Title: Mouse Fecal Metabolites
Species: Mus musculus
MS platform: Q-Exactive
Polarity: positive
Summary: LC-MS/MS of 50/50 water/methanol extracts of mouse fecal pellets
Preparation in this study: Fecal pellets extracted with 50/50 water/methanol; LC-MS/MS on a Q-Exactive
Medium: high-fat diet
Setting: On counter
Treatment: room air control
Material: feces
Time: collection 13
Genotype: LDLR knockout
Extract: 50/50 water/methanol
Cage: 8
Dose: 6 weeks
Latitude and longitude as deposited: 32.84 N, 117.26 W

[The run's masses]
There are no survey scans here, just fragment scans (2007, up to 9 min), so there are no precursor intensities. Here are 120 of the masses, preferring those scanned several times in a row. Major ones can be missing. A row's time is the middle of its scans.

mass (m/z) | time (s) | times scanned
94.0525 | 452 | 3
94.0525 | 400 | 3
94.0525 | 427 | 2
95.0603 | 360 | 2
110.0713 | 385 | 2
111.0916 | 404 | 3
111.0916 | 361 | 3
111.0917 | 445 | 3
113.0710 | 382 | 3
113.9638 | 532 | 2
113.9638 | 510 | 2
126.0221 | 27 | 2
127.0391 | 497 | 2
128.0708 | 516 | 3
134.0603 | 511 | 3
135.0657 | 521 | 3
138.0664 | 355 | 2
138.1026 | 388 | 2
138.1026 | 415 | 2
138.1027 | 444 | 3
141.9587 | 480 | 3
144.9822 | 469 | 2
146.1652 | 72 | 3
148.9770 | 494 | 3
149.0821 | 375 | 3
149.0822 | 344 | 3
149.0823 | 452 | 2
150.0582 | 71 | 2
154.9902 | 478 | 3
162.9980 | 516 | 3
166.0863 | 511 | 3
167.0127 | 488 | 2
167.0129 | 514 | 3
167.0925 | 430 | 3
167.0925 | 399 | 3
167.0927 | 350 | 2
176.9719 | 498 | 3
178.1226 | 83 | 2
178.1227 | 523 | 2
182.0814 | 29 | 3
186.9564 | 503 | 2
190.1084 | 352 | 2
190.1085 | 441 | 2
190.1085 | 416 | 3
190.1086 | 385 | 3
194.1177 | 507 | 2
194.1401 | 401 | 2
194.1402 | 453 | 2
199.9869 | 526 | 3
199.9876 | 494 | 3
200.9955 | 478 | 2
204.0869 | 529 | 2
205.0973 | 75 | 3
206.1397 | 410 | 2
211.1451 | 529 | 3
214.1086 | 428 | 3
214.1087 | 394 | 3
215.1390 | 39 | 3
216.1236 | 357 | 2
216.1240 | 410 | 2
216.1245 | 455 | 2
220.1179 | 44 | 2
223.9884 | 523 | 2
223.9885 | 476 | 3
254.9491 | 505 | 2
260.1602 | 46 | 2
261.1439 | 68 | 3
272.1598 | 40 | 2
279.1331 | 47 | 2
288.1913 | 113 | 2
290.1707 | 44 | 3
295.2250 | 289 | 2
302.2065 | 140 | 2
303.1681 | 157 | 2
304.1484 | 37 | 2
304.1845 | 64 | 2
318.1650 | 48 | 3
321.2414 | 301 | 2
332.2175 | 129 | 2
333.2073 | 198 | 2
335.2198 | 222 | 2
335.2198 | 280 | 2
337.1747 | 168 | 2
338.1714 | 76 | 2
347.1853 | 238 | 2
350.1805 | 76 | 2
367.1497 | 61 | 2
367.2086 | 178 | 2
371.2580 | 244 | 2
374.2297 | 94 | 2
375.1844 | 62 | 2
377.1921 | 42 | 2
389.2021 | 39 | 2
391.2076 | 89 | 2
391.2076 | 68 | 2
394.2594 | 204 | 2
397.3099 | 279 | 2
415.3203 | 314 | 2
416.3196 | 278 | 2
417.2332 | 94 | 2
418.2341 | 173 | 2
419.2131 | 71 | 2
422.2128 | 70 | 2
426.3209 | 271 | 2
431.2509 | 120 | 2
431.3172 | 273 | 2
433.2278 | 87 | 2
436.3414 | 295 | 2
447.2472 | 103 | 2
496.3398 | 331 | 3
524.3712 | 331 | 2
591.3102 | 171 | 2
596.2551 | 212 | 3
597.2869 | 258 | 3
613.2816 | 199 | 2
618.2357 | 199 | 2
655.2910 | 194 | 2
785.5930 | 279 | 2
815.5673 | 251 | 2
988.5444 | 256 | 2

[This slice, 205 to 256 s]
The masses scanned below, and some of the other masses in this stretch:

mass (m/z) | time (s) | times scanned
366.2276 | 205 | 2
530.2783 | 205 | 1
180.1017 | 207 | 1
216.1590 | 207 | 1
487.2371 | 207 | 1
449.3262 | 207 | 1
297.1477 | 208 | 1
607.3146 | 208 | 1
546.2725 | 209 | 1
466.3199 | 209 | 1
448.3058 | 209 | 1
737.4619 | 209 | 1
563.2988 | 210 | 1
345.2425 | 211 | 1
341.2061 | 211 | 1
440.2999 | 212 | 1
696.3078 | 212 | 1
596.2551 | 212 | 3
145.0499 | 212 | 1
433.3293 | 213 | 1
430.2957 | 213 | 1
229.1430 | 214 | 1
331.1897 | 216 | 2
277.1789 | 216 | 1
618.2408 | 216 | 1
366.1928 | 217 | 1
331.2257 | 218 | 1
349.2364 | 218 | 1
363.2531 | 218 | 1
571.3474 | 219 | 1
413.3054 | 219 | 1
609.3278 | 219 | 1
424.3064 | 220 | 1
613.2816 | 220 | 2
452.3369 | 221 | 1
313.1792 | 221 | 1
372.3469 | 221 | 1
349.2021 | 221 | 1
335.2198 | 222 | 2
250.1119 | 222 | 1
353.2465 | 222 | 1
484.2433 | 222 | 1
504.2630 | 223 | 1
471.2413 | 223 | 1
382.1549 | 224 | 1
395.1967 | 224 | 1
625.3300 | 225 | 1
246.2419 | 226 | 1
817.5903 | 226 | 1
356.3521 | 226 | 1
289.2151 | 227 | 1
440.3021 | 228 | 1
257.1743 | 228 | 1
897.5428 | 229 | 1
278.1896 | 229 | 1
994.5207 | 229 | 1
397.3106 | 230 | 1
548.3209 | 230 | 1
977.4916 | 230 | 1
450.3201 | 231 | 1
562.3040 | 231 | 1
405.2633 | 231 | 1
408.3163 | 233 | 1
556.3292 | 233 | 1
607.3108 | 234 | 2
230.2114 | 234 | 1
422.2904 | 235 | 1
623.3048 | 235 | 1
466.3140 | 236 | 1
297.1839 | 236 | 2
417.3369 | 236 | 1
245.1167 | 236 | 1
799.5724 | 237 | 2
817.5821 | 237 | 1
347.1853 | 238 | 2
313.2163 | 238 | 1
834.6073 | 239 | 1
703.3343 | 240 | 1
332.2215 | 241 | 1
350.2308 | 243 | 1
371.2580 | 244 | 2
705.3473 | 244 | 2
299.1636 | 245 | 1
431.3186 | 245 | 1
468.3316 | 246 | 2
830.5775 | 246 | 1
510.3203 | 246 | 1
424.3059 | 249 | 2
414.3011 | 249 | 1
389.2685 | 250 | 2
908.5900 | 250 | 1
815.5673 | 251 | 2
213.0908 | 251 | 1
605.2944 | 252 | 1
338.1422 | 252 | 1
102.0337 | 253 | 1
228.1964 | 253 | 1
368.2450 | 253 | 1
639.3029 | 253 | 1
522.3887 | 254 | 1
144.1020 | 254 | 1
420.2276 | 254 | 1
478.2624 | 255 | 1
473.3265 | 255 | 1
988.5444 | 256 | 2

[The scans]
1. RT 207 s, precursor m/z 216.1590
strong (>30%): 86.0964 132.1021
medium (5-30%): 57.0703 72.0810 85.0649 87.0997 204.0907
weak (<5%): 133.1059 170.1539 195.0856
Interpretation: C11H22NO3+; most likely C11H21NO3 as [M+H]+. No structure assigned. (p = 1.00). Likely class: Carboxylic acids and derivatives.
Fragment ions:
  57.0703 C4H9+
  72.0810 C4H10N+
  85.0649 C5H9O+
  86.0964 C5H12N+
  132.1021 C6H14NO2+ (loss of C5H8O)

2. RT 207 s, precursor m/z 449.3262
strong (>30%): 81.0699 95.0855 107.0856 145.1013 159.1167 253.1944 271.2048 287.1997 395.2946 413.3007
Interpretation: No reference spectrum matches. No formula scored well. Losses from the precursor: 3 H2O to 395.2946. Small ions: 159.1167 C12H15+, 145.1013 C11H13+, 107.0856 C8H11+, 95.0855 C7H11+, 81.0699 C6H9+.

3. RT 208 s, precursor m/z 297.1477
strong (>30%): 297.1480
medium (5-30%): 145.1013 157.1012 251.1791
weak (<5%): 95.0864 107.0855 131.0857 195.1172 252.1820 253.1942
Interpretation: Tentative composition C19H21O3+. (p = 0.75).
Fragment ions:
  95.0864 C7H11+
  107.0855 C8H11+
  131.0857 C10H11+
  145.1013 C11H13+
  157.1012 C12H13+
  195.1172 C15H15+
  297.1480 C19H21O3+ (precursor)

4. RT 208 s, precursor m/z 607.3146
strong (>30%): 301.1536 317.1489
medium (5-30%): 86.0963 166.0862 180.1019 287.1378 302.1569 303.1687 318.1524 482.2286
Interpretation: C33H43N4O7+; most likely C33H42N4O7 as [M+H]+. No structure assigned. (p = 0.74). Likely class: Tetrapyrroles and derivatives.
Fragment ions:
  86.0963 C5H12N+
  166.0862 C9H12NO2+
  180.1019 C10H14NO2+
  287.1378 C16H19N2O3+
  301.1536 C17H21N2O3+
  303.1687 C17H23N2O3+
  317.1489 C17H21N2O4+
  482.2286 C26H32N3O6+

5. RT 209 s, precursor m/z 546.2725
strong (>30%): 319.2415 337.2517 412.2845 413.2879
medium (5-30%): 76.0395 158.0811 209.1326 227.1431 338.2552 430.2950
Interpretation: Tentatively CC(CCC(=O)NCC(=O)O)C1CCC2C3C(O)CC4CC(OS(=O)(=O)O)CCC4(C)C3CC(O)C12C or a related isomer (C26H43NO9S, [M+H]+). (p = 0.52). Likely class: Steroids and steroid derivatives.
Possible structures for C26H43NO9S [M+H]+ (probability):
  CC(CCC(=O)NCC(=O)O)C1CCC2C3C(O)CC4CC(OS(=O)(=O)O)CCC4(C)C3CC(O)C12C 0.20
  CC(CCC(=O)NCC(=O)O)C1CCC2C3C(OS(=O)(=O)O)CC4CC(O)CCC4(C)C3CC(O)C12C 0.06
  none of these 0.74
Fragment ions:
  76.0395 C2H6NO2+
  158.0811 C7H12NO3+
  209.1326 C16H17+
  227.1431 C16H19O+
  319.2415 C24H31+
  337.2517 C24H33O+
  412.2845 C23H40O6+•

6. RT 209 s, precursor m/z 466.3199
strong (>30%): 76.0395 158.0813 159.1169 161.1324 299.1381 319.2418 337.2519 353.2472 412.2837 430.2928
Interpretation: Tentatively glycocholic acid, CC(CCC(=O)NCC(=O)O)C1CCC2C3C(O)CC4CC(O)CCC4(C)C3CC(O)C12C (C26H43NO6, [M+H]+). (p = 0.52).
Possible structures for C26H43NO6 [M+H]+ (probability):
  glycocholic acid, CC(CCC(=O)NCC(=O)O)C1CCC2C3C(O)CC4CC(O)CCC4(C)C3CC(O)C12C 0.52
  CC(CCC(=O)NCC(=O)O)C1CCC2C3(O)CCC4CC(O)CCC4(C)C3CC(O)C12C 0.07
  glycohyocholic acid, CC(CCC(=O)NCC(=O)O)C1CCC2C3C(O)C(O)C4CC(O)CCC4(C)C3CCC12C 0.06
  none of these 0.35
Fragment ions:
  76.0395 C2H6NO2+
  158.0813 C7H12NO3+
  159.1169 C12H15+
  161.1324 C12H17+
  299.1381 C14H21NO6+•
  319.2418 C24H31+
  337.2519 C24H33O+
  353.2472 C24H33O2+
  412.2837 C26H38NO3+ (loss of 3 H2O)
  430.2928 C26H40NO4+ (loss of 2 H2O)

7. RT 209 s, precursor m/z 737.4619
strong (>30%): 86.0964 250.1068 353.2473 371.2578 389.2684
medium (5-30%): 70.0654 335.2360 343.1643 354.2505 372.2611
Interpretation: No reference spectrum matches. No formula scored well. Small ions: 86.0964 C5H12N+, 70.0654 C4H8N+.

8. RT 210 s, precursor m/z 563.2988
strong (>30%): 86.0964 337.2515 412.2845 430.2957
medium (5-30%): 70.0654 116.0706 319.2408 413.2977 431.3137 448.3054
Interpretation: Appears at about the same time as scan 5, and together they fit one molecule, C26H43NO9S, as [M+H]+ there and [M+NH4]+ here. Tentatively CC(CCC(=O)NCC(=O)O)C1CCC2C3C(O)CC4CC(OS(=O)(=O)O)CCC4(C)C3CC(O)C12C or a related isomer (C26H43NO9S, [M+NH4]+). (p = 0.52). Likely class: Steroids and steroid derivatives.
Possible structures for C26H43NO9S [M+NH4]+ (probability):
  CC(CCC(=O)NCC(=O)O)C1CCC2C3C(O)CC4CC(OS(=O)(=O)O)CCC4(C)C3CC(O)C12C 0.27
  CC(CCC(=O)NCC(=O)O)C1CCC2C3C(OS(=O)(=O)O)CC4CC(O)CCC4(C)C3CC(O)C12C 0.08
  none of these 0.65
Fragment ions:
  70.0654 C4H8N+
  86.0964 C5H12N+
  116.0706 C5H10NO2+
  412.2845 C23H40O6+•
  430.2957 C23H44NO4S+
  431.3137 C22H43N2O6+

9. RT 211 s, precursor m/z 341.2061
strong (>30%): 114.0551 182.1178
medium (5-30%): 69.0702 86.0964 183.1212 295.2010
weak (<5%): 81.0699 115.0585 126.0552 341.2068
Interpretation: C17H29N2O5+; most likely C17H28N2O5 as [M+H]+. No structure assigned. (p = 0.84). Likely class: Carboxylic acids and derivatives. A better scan would help confirm this.
Fragment ions:
  69.0702 C5H9+
  86.0964 C5H12N+
  114.0551 C5H8NO2+
  182.1178 C10H16NO2+
  295.2010 C16H27N2O3+ (loss of CH2O2)
  341.2068 C17H29N2O5+ (precursor)

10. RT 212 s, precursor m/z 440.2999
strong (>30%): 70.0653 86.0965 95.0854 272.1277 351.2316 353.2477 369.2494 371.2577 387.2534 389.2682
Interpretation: Tentative composition C24H42NO6+. (p = 0.84).
Fragment ions:
  95.0854 C7H11+
  351.2316 C24H31O2+
  369.2494 C20H35NO5+•
  387.2534 C24H35O4+ (loss of 2 H2O + NH3)

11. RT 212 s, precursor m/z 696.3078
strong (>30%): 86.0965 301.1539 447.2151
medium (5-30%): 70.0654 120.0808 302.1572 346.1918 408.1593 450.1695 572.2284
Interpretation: C35H46N5O8S+; most likely C35H45N5O8S as [M+H]+. No structure assigned. (p = 0.82). Likely class: Tetrapyrroles and derivatives.
Fragment ions:
  70.0654 C4H8N+
  86.0965 C5H12N+
  120.0808 C8H10N+
  450.1695 C21H28N3O6S+

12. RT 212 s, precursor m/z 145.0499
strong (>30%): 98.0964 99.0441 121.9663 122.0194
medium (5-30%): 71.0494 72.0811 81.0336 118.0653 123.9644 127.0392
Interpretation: Ion formula C6H9O4+; adduct and structure open. Much of the strong signal is not assigned to this ion.

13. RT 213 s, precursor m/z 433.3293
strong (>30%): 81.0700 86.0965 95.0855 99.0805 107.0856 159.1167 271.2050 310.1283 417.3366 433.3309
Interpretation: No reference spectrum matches. No formula scored well. Small ions: 159.1167 C12H15+, 107.0856 C8H11+, 95.0855 C7H11+, 86.0965 C5H12N+, 81.0700 C6H9+.

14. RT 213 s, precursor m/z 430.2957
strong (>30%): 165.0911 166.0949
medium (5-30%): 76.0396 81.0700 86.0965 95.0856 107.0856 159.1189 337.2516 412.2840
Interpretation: C26H40NO4+; most likely C26H43NO6 as [M+H-2H2O]+. No structure assigned. (p = 0.77). Likely class: Steroids and steroid derivatives. A better scan would help confirm this.
Fragment ions:
  76.0396 C2H6NO2+
  81.0700 C6H9+
  86.0965 C5H12N+
  95.0856 C7H11+
  107.0856 C8H11+
  165.0911 C10H13O2+
  337.2516 C24H33O+ (loss of C2H7NO3)
  412.2840 C26H38NO3+ (loss of H2O)

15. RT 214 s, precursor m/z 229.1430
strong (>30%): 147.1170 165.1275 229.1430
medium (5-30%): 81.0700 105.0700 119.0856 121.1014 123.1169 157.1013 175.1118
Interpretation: Likely the lipid FA 12:2;O2 (C12H20O4, [M+H]+). (p = 0.77).
Fragment ions:
  81.0700 C6H9+
  105.0700 C8H9+
  119.0856 C9H11+
  121.1014 C9H13+
  123.1169 C9H15+
  147.1170 C11H15+
  157.1013 C12H13+
  165.1275 C11H17O+ (loss of CH2O2 + H2O)
  175.1118 C12H15O+ (loss of 3 H2O)
  229.1430 C12H21O4+ (precursor)

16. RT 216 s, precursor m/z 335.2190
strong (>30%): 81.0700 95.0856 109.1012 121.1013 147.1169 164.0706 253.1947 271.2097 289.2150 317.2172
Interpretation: C20H31O4+; most likely C20H30O4 as [M+H]+. No structure assigned. (p = 0.72).
Fragment ions:
  81.0700 C6H9+
  95.0856 C7H11+
  109.1012 C8H13+
  121.1013 C9H13+
  147.1169 C11H15+
  253.1947 C19H25+
  289.2150 C19H29O2+ (loss of CH2O2)

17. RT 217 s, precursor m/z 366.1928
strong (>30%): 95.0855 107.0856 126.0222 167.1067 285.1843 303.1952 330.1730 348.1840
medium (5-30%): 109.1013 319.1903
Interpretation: C16H32NO6S+; most likely C16H31NO6S as [M+H]+. No structure assigned. A better scan would help confirm this. (p = 0.87).
Possible structures for C16H31NO6S [M+H]+ (probability):
  O=C(O)CCCCCCCCCCCCC(=O)NCCS(=O)(=O)O (in silico) 0.14
  none of these 0.86
Fragment ions:
  95.0855 C7H11+
  107.0856 C8H11+
  109.1013 C8H13+
  126.0222 C2H8NO3S+
  167.1067 C10H15O2+
  330.1730 C16H28NO4S+ (loss of 2 H2O)
  348.1840 C16H30NO5S+ (loss of H2O)

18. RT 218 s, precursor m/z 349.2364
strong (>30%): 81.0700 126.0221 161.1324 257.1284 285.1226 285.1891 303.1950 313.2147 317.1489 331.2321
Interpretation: C21H33O4+; most likely C21H32O4 as [M+H]+. No structure assigned. (p = 0.72).
Possible structures for C21H32O4 [M+H]+ (probability):
  Alfadolone, CC12CC(=O)C3C(CCC4CC(O)CCC43C)C1CCC2C(=O)CO 0.39
  CC(=O)C1(O)CCC2C3CCC4CC(O)CCC4(C)C3C(=O)CC21C 0.10
  none of these 0.51
Fragment ions:
  81.0700 C6H9+
  161.1324 C12H17+
  303.1950 C19H27O3+ (loss of C2H6O)
  313.2147 C21H29O2+ (loss of 2 H2O)

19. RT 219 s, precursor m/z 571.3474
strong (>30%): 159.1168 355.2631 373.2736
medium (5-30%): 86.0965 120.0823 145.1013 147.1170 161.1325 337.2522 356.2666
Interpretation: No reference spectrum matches. No formula scored well. Small ions: 161.1325 C12H17+, 159.1168 C12H15+, 147.1170 C11H15+, 145.1013 C11H13+, 86.0965 C5H12N+.

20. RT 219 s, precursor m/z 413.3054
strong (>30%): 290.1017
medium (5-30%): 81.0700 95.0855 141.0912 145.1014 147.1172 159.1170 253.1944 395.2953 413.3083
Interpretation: Ion formula C27H41O3+; adduct and structure open. Much of the strong signal is not assigned to this ion.

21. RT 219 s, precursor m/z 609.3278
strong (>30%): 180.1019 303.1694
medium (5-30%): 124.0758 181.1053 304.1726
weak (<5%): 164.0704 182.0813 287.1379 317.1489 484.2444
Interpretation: Tentative composition C33H45N4O7+. (p = 0.87). Likely class: Tetrapyrroles and derivatives.
Fragment ions:
  124.0758 C7H10NO+
  180.1019 C10H14NO2+
  303.1694 C17H23N2O3+

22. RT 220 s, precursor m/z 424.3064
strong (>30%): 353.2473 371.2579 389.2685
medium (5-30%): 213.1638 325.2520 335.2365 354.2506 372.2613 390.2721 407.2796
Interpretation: Likely 3-alpha-7-beta-12-keto, CC(CCC(=O)O)C1CCC2C3C(O)CC4CC(O)CCC4(C)C3CC(=O)C12C or a close isomer (C24H38O5, [M+NH4]+). (p = 0.85). Likely class: Steroids and steroid derivatives.
Possible structures for C24H38O5 [M+NH4]+ (probability):
  3-alpha-7-beta-12-keto, CC(CCC(=O)O)C1CCC2C3C(O)CC4CC(O)CCC4(C)C3CC(=O)C12C 0.47
  CC(CCC(=O)O)C1CCC2C3C(=O)C(O)C4CC(O)CCC4(C)C3CCC12C 0.05
  3alpha,12beta-Dihydroxy-11-oxo-5beta-cholan-24-oic Acid, CC(CCC(=O)O)C1CCC2C3CCC4CC(O)CCC4(C)C3C(=O)C(O)C12C 0.04
  CC(CCC(=O)O)C1CCC2C3OC(=O)CC4CC(O)CCC4(C)C3CCC12C 0.03
  CC(CCC(=O)O)C1CC(=O)C2C3CCC4CC(O)CCC4(C)C3CC(O)C12C 0.03
  none of these 0.38
Fragment ions:
  213.1638 C16H21+
  325.2520 C23H33O+
  335.2365 C24H31O+
  353.2473 C24H33O2+
  371.2579 C24H35O3+ (loss of 2 H2O + NH3)
  389.2685 C24H37O4+ (loss of H2O + NH3)
  407.2796 C24H39O5+ (loss of NH3)

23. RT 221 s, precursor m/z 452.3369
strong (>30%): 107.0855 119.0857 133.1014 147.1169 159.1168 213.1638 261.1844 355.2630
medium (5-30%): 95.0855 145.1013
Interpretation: Tentative composition C26H46NO5+. (p = 0.74). Likely class: Steroids and steroid derivatives.
Fragment ions:
  95.0855 C7H11+
  107.0855 C8H11+
  119.0857 C9H11+
  133.1014 C10H13+
  145.1013 C11H13+
  147.1169 C11H15+
  159.1168 C12H15+
  213.1638 C16H21+
  261.1844 C17H25O2+
  355.2630 C24H35O2+

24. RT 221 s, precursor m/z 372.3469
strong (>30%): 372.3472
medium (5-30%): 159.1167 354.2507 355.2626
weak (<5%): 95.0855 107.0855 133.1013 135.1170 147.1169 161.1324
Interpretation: Tentative composition C22H46NO3+. (p = 0.52).
Fragment ions:
  95.0855 C7H11+
  107.0855 C8H11+
  133.1013 C10H13+
  135.1170 C10H15+
  147.1169 C11H15+
  159.1167 C12H15+
  161.1324 C12H17+
  372.3472 C22H46NO3+ (precursor)

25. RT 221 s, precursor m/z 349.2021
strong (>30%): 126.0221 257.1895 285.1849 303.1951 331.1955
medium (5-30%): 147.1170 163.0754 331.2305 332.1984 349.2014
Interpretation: C20H29O5+; most likely C20H28O5 as [M+H]+. No structure assigned. (p = 0.81).
Fragment ions:
  147.1170 C11H15+
  163.0754 C10H11O2+
  257.1895 C18H25O+ (loss of C2H4O4)
  285.1849 C19H25O2+ (loss of CH2O2 + H2O)
  303.1951 C19H27O3+ (loss of CH2O2)
  349.2014 C20H29O5+ (precursor)

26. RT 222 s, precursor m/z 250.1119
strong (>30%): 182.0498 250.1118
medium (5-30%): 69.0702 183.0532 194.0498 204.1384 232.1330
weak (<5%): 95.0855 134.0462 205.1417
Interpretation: Tentatively N-(3-methylbut-2-enyl)-2-methylsulfanyl-7H-purin-6-amine, CSc1nc(NCC=C(C)C)c2[nH]cnc2n1 (C11H15N5S, [M+H]+). (p = 0.68). Likely class: Imidazopyrimidines.
Possible structures for C11H15N5S [M+H]+ (probability):
  N-(3-methylbut-2-enyl)-2-methylsulfanyl-7H-purin-6-amine, CSc1nc(NCC=C(C)C)c2[nH]cnc2n1 0.68
  none of these 0.32
Fragment ions:
  69.0702 C5H9+
  182.0498 C6H8N5S+ (loss of C5H8)
  194.0498 C7H8N5S+ (loss of C4H8)
  204.1384 C11H16N4+•
  250.1118 C11H16N5S+ (precursor)

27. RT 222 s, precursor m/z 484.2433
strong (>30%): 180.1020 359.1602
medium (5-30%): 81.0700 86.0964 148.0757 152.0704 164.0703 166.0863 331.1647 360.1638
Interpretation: C26H34N3O6+; most likely C26H33N3O6 as [M+H]+. No structure assigned. (p = 0.87). Likely class: Tetrapyrroles and derivatives.
Fragment ions:
  81.0700 C6H9+
  86.0964 C5H12N+
  148.0757 C9H10NO+
  152.0704 C8H10NO2+
  164.0703 C9H10NO2+
  166.0863 C9H12NO2+
  180.1020 C10H14NO2+
  331.1647 C18H23N2O4+
  359.1602 C19H23N2O5+

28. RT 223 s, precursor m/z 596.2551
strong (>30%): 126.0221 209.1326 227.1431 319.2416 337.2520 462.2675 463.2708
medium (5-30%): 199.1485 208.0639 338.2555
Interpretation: Tentatively 3-Sulfocholyltaurine, CC(CCC(=O)NCCS(=O)(=O)O)C1CCC2C3C(O)CC4CC(OS(=O)(=O)O)CCC4(C)C3CC(O)C12C or a related isomer (C26H45NO10S2, [M+H]+). (p = 0.52). Likely class: Steroids and steroid derivatives.
Possible structures for C26H45NO10S2 [M+H]+ (probability):
  3-Sulfocholyltaurine, CC(CCC(=O)NCCS(=O)(=O)O)C1CCC2C3C(O)CC4CC(OS(=O)(=O)O)CCC4(C)C3CC(O)C12C 0.40
  CC(CCC(=O)NCCS(=O)(=O)O)C1CCC2C3C(OS(=O)(=O)O)CC4CC(O)CCC4(C)C3CC(O)C12C 0.13
  CC(CCC(=O)NCCS(=O)(=O)O)C1CCC2C3C(OS(=O)(=O)O)C(O)C4CC(O)CCC4(C)C3CCC12C 0.06
  none of these 0.41
Fragment ions:
  126.0221 C2H8NO3S+
  199.1485 C15H19+
  208.0639 C7H14NO4S+
  209.1326 C16H17+
  227.1431 C16H19O+
  319.2416 C24H31+
  337.2520 C24H33O+

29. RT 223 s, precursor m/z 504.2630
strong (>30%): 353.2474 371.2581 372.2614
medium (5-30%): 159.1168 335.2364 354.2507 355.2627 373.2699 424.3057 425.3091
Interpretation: Tentative composition C24H42NO8S+.

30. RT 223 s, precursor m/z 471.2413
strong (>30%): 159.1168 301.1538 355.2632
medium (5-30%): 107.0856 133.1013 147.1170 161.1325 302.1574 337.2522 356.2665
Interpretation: Tentative composition C24H39O7S+. (p = 0.74).
Fragment ions:
  107.0856 C8H11+
  133.1013 C10H13+
  147.1170 C11H15+
  159.1168 C12H15+
  161.1325 C12H17+

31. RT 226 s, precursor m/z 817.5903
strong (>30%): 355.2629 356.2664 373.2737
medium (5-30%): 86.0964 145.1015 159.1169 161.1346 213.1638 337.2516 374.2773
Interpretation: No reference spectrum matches. No formula scored well. Small ions: 159.1169 C12H15+, 145.1015 C11H13+, 86.0964 C5H12N+.

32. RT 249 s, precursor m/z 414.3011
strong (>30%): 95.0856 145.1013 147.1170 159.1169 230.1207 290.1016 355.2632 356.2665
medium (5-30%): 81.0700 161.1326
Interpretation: Tentatively Glycoursodeoxycholic acid, CC(CCC(=O)NCC(=O)O)C1CCC2C3C(O)CC4CC(O)CCC4(C)C3CCC12C or a related isomer (C26H43NO5, [M+H-2H2O]+). (p = 0.68). Likely class: Steroids and steroid derivatives.
Possible structures (probability):
  Glycoursodeoxycholic acid, CC(CCC(=O)NCC(=O)O)C1CCC2C3C(O)CC4CC(O)CCC4(C)C3CCC12C as [M+H-2H2O]+ 0.20
  Glycohyodeoxycholic acid, CC(CCC(=O)NCC(=O)O)C1CCC2C3CC(O)C4CC(O)CCC4(C)C3CCC12C as [M+H-2H2O]+ 0.08
  CC(CCC(=O)O)C1CCC2C3C(O)CC4CC(OC(=O)CN)CCC4(C)C3CCC12C as [M+H-2H2O]+ 0.07
  CC(CCC(=O)NCC(=O)O)C1CCC2C3CC=C4CC(O)CCC4(C)C3CCC12C as [M+H-H2O]+ 0.04
  none of these 0.61
Fragment ions:
  81.0700 C6H9+
  95.0856 C7H11+
  145.1013 C11H13+
  147.1170 C11H15+
  159.1169 C12H15+
  161.1326 C12H17+
  355.2632 C24H35O2+ (loss of C2H5NO)

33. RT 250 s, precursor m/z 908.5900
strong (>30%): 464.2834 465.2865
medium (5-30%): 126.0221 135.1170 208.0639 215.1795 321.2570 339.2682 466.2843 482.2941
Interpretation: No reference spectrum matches. No formula scored well. Small ions: 135.1170 C10H15+.

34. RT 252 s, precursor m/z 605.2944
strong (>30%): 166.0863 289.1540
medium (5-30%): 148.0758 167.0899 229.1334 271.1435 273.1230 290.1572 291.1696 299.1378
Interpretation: C33H41N4O7+; most likely C33H40N4O7 as [M+H]+. No structure assigned. (p = 0.73). Likely class: Tetrapyrroles and derivatives.
Fragment ions:
  148.0758 C9H10NO+
  166.0863 C9H12NO2+
  229.1334 C14H17N2O+
  271.1435 C16H19N2O2+
  273.1230 C15H17N2O3+
  289.1540 C16H21N2O3+
  291.1696 C16H23N2O3+
  299.1378 C17H19N2O3+

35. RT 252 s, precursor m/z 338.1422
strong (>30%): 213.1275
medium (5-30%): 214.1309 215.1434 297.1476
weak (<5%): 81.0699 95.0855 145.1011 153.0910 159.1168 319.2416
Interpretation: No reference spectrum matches. Candidate ion formulas, none certain: C17H24NO4S+ 0.13.

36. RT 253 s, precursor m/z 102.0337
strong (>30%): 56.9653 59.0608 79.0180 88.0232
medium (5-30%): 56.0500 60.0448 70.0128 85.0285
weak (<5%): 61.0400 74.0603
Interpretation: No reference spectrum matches. No formula scored well.

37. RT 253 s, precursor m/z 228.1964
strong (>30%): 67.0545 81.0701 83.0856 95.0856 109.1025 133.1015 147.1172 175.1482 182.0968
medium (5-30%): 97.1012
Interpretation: Tentatively 13-aminotridec-8-enoic acid, NCCCCC=CCCCCCCC(=O)O or a related isomer (C13H25NO2, [M+H]+). (p = 0.64). Likely class: Fatty Acyls.
Fragment ions:
  67.0545 C5H7+
  81.0701 C6H9+
  83.0856 C6H11+
  95.0856 C7H11+
  97.1012 C7H13+
  133.1015 C10H13+
  147.1172 C11H15+
  175.1482 C13H19+ (loss of 2 H2O + NH3)

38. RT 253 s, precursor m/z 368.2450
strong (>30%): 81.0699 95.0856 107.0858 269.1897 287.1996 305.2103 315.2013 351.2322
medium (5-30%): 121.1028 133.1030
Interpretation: C20H34NO5+; most likely C20H30O5 as [M+NH4]+. No structure assigned. A better scan would help confirm this. (p = 0.81).
Fragment ions:
  81.0699 C6H9+
  95.0856 C7H11+
  107.0858 C8H11+
  269.1897 C19H25O+
  287.1996 C19H27O2+
  305.2103 C19H29O3+ (loss of CH5NO2)

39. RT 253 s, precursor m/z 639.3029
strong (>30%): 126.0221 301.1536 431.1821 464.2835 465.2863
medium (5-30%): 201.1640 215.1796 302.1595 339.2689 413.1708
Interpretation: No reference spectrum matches. No formula scored well.

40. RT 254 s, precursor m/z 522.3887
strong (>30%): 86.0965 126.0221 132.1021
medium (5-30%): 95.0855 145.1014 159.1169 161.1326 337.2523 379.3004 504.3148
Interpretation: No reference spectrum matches. No formula scored well. Small ions: 161.1326 C12H17+, 159.1169 C12H15+, 145.1014 C11H13+, 95.0855 C7H11+, 86.0965 C5H12N+.

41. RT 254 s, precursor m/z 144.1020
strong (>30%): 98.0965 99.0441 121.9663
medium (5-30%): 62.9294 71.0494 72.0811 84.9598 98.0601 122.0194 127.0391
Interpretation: Ion formula C7H14NO2+; adduct and structure open. (p = 0.94). Likely class: Carboxylic acids and derivatives.
Fragment ions:
  71.0494 C4H7O+ (loss of C3H7NO)
  72.0811 C4H10N+ (loss of C3H4O2)
  98.0601 C5H8NO+ (loss of C2H6O)
  98.0965 C6H12N+ (loss of CH2O2)
  99.0441 C5H7O2+ (loss of C2H7N)

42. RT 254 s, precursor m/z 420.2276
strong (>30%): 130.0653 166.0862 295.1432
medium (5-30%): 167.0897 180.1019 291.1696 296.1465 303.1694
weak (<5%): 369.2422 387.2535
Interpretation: C25H30N3O3+; most likely C25H29N3O3 as [M+H]+. No structure assigned. (p = 0.81).
Fragment ions:
  130.0653 C9H8N+
  166.0862 C9H12NO2+
  180.1019 C10H14NO2+
  291.1696 C16H23N2O3+
  295.1432 C18H19N2O2+
  303.1694 C17H23N2O3+

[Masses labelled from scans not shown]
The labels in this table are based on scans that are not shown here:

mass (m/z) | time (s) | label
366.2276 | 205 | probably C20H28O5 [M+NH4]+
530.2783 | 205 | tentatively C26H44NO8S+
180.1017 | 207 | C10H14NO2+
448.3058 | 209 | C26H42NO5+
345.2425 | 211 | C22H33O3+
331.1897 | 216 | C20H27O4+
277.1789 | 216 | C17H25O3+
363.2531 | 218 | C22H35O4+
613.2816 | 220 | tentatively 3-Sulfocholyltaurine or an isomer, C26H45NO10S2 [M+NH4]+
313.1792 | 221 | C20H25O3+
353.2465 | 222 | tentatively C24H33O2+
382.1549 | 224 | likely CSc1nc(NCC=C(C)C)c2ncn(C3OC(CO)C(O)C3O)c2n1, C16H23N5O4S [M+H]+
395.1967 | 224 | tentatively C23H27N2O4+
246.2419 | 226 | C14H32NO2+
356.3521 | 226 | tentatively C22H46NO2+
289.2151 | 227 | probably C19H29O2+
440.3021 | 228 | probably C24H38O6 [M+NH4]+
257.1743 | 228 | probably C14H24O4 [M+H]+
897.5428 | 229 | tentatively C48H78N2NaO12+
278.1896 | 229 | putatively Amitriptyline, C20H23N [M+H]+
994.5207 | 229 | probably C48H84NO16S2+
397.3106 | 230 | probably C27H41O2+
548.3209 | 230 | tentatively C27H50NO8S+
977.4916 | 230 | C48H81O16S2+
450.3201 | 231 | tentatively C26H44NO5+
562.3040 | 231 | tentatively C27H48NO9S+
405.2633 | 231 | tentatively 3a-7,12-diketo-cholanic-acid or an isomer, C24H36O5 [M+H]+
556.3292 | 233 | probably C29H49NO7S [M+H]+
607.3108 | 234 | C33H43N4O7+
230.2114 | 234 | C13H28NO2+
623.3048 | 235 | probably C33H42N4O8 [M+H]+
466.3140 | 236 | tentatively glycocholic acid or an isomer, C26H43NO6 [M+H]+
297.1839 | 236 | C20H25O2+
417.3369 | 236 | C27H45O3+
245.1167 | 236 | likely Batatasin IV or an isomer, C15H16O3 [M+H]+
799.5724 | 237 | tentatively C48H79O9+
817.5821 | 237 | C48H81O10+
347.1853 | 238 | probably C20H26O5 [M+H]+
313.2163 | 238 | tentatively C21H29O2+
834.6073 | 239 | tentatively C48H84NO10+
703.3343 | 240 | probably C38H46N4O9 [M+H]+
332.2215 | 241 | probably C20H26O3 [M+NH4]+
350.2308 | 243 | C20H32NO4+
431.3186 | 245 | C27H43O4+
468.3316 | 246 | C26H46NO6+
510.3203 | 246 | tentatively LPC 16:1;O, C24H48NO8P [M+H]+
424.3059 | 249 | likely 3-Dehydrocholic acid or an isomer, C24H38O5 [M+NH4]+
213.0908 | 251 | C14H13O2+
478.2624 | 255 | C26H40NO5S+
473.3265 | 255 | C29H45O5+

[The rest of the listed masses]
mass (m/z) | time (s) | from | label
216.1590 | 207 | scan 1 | probably C11H21NO3 [M+H]+
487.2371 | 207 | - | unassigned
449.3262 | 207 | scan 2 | unassigned
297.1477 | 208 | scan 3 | tentatively C19H21O3+
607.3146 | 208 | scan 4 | probably C33H42N4O7 [M+H]+
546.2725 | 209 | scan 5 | tentatively CC(CCC(=O)NCC(=O)O)C1CCC2C3C(O)CC4CC(OS(=O)(=O)O)CCC4(C)C3CC(O)C12C or an isomer, C26H43NO9S [M+H]+
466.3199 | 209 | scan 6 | tentatively glycocholic acid, C26H43NO6 [M+H]+
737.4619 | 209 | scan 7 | unassigned
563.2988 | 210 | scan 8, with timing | probably [M+NH4]+ of the molecule that gives 546.2725 (C26H43NO9S)
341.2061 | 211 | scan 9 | probably C17H28N2O5 [M+H]+
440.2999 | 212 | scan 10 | tentatively C24H42NO6+
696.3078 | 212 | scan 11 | probably C35H45N5O8S [M+H]+
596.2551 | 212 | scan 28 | tentatively 3-Sulfocholyltaurine or an isomer, C26H45NO10S2 [M+H]+
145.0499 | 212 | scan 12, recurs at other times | probably C6H9O4+ (the spectrum may be mixed) (perhaps background, or a peak's tail)
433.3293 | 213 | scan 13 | unassigned
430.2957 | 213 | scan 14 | probably C26H43NO6 [M+H-2H2O]+
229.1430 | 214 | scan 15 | likely FA 12:2;O2, C12H20O4 [M+H]+
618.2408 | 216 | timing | probably [M+Na]+ of the molecule that gives 596.2551 (tentatively 3-Sulfocholyltaurine or an isomer)
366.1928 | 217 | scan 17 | probably C16H31NO6S [M+H]+
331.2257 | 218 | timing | probably [M+H-H2O]+ of the molecule that gives 349.2364 (C21H32O4)
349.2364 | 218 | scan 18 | probably C21H32O4 [M+H]+
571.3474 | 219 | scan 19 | unassigned
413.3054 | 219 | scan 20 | probably C27H41O3+ (the spectrum may be mixed)
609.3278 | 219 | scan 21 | tentatively C33H45N4O7+
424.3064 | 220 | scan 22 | likely 3-alpha-7-beta-12-keto or an isomer, C24H38O5 [M+NH4]+
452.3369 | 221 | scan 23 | tentatively C26H46NO5+
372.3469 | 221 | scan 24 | tentatively C22H46NO3+
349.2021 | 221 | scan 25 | probably C20H28O5 [M+H]+
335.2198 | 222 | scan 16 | probably C20H30O4 [M+H]+
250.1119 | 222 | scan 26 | tentatively N-(3-methylbut-2-enyl)-2-methylsulfanyl-7H-purin-6-amine, C11H15N5S [M+H]+
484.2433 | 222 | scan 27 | probably C26H33N3O6 [M+H]+
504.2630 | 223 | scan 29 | tentatively C24H42NO8S+
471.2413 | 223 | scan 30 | tentatively C24H39O7S+
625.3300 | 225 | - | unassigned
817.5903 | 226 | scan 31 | unassigned
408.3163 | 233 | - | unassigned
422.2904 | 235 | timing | probably [M+NH4]+ of the molecule that gives 405.2633 (tentatively 3a-7,12-diketo-cholanic-acid or an isomer)
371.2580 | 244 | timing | probably [M+H-2H2O]+ of the molecule that gives 424.3059 (likely 3-Dehydrocholic acid or an isomer)
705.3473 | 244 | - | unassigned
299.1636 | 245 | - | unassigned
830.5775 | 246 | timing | probably [2M+NH4]+ of the molecule that gives 424.3059 (likely 3-Dehydrocholic acid or an isomer)
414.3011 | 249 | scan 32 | tentatively Glycoursodeoxycholic acid or an isomer, C26H43NO5 [M+H-2H2O]+
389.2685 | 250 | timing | probably [M+H-H2O]+ of the molecule that gives 424.3059 (likely 3-Dehydrocholic acid or an isomer)
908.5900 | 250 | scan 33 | unassigned
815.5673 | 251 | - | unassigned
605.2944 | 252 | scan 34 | probably C33H40N4O7 [M+H]+
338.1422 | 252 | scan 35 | unassigned
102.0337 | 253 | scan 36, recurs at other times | unassigned (perhaps background, or a peak's tail)
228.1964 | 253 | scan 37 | tentatively 13-aminotridec-8-enoic acid or an isomer, C13H25NO2 [M+H]+
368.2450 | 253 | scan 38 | probably C20H30O5 [M+NH4]+
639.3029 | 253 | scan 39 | unassigned
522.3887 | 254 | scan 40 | unassigned
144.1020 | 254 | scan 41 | C7H14NO2+
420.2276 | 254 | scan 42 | probably C25H29N3O3 [M+H]+
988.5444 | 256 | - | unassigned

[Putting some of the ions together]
- At 209 s, 2 masses probably come from one molecule, tentatively CC(CCC(=O)NCC(=O)O)C1CCC2C3C(O)CC4CC(OS(=O)(=O)O)CCC4(C)C3CC(O)C12C or an isomer (C26H43NO9S): 546.2725 [M+H]+ and 563.2988 [M+NH4]+.
- At 212 s, 2 masses probably come from one molecule, tentatively 3-Sulfocholyltaurine or an isomer (C26H45NO10S2): 596.2551 [M+H]+ and 618.2408 [M+Na]+.
- At 218 s, 2 masses probably come from one molecule, C21H32O4: 349.2364 [M+H]+ and 331.2257 [M+H-H2O]+.
- At 231 s, 2 masses probably come from one molecule, tentatively 3a-7,12-diketo-cholanic-acid or an isomer (C24H36O5): 405.2633 [M+H]+ and 422.2904 [M+NH4]+.
- At 249 s, 4 masses probably come from one molecule, likely 3-Dehydrocholic acid or an isomer (C24H38O5): 424.3059 [M+NH4]+, 389.2685 [M+H-H2O]+, 371.2580 [M+H-2H2O]+ and 830.5775 [2M+NH4]+.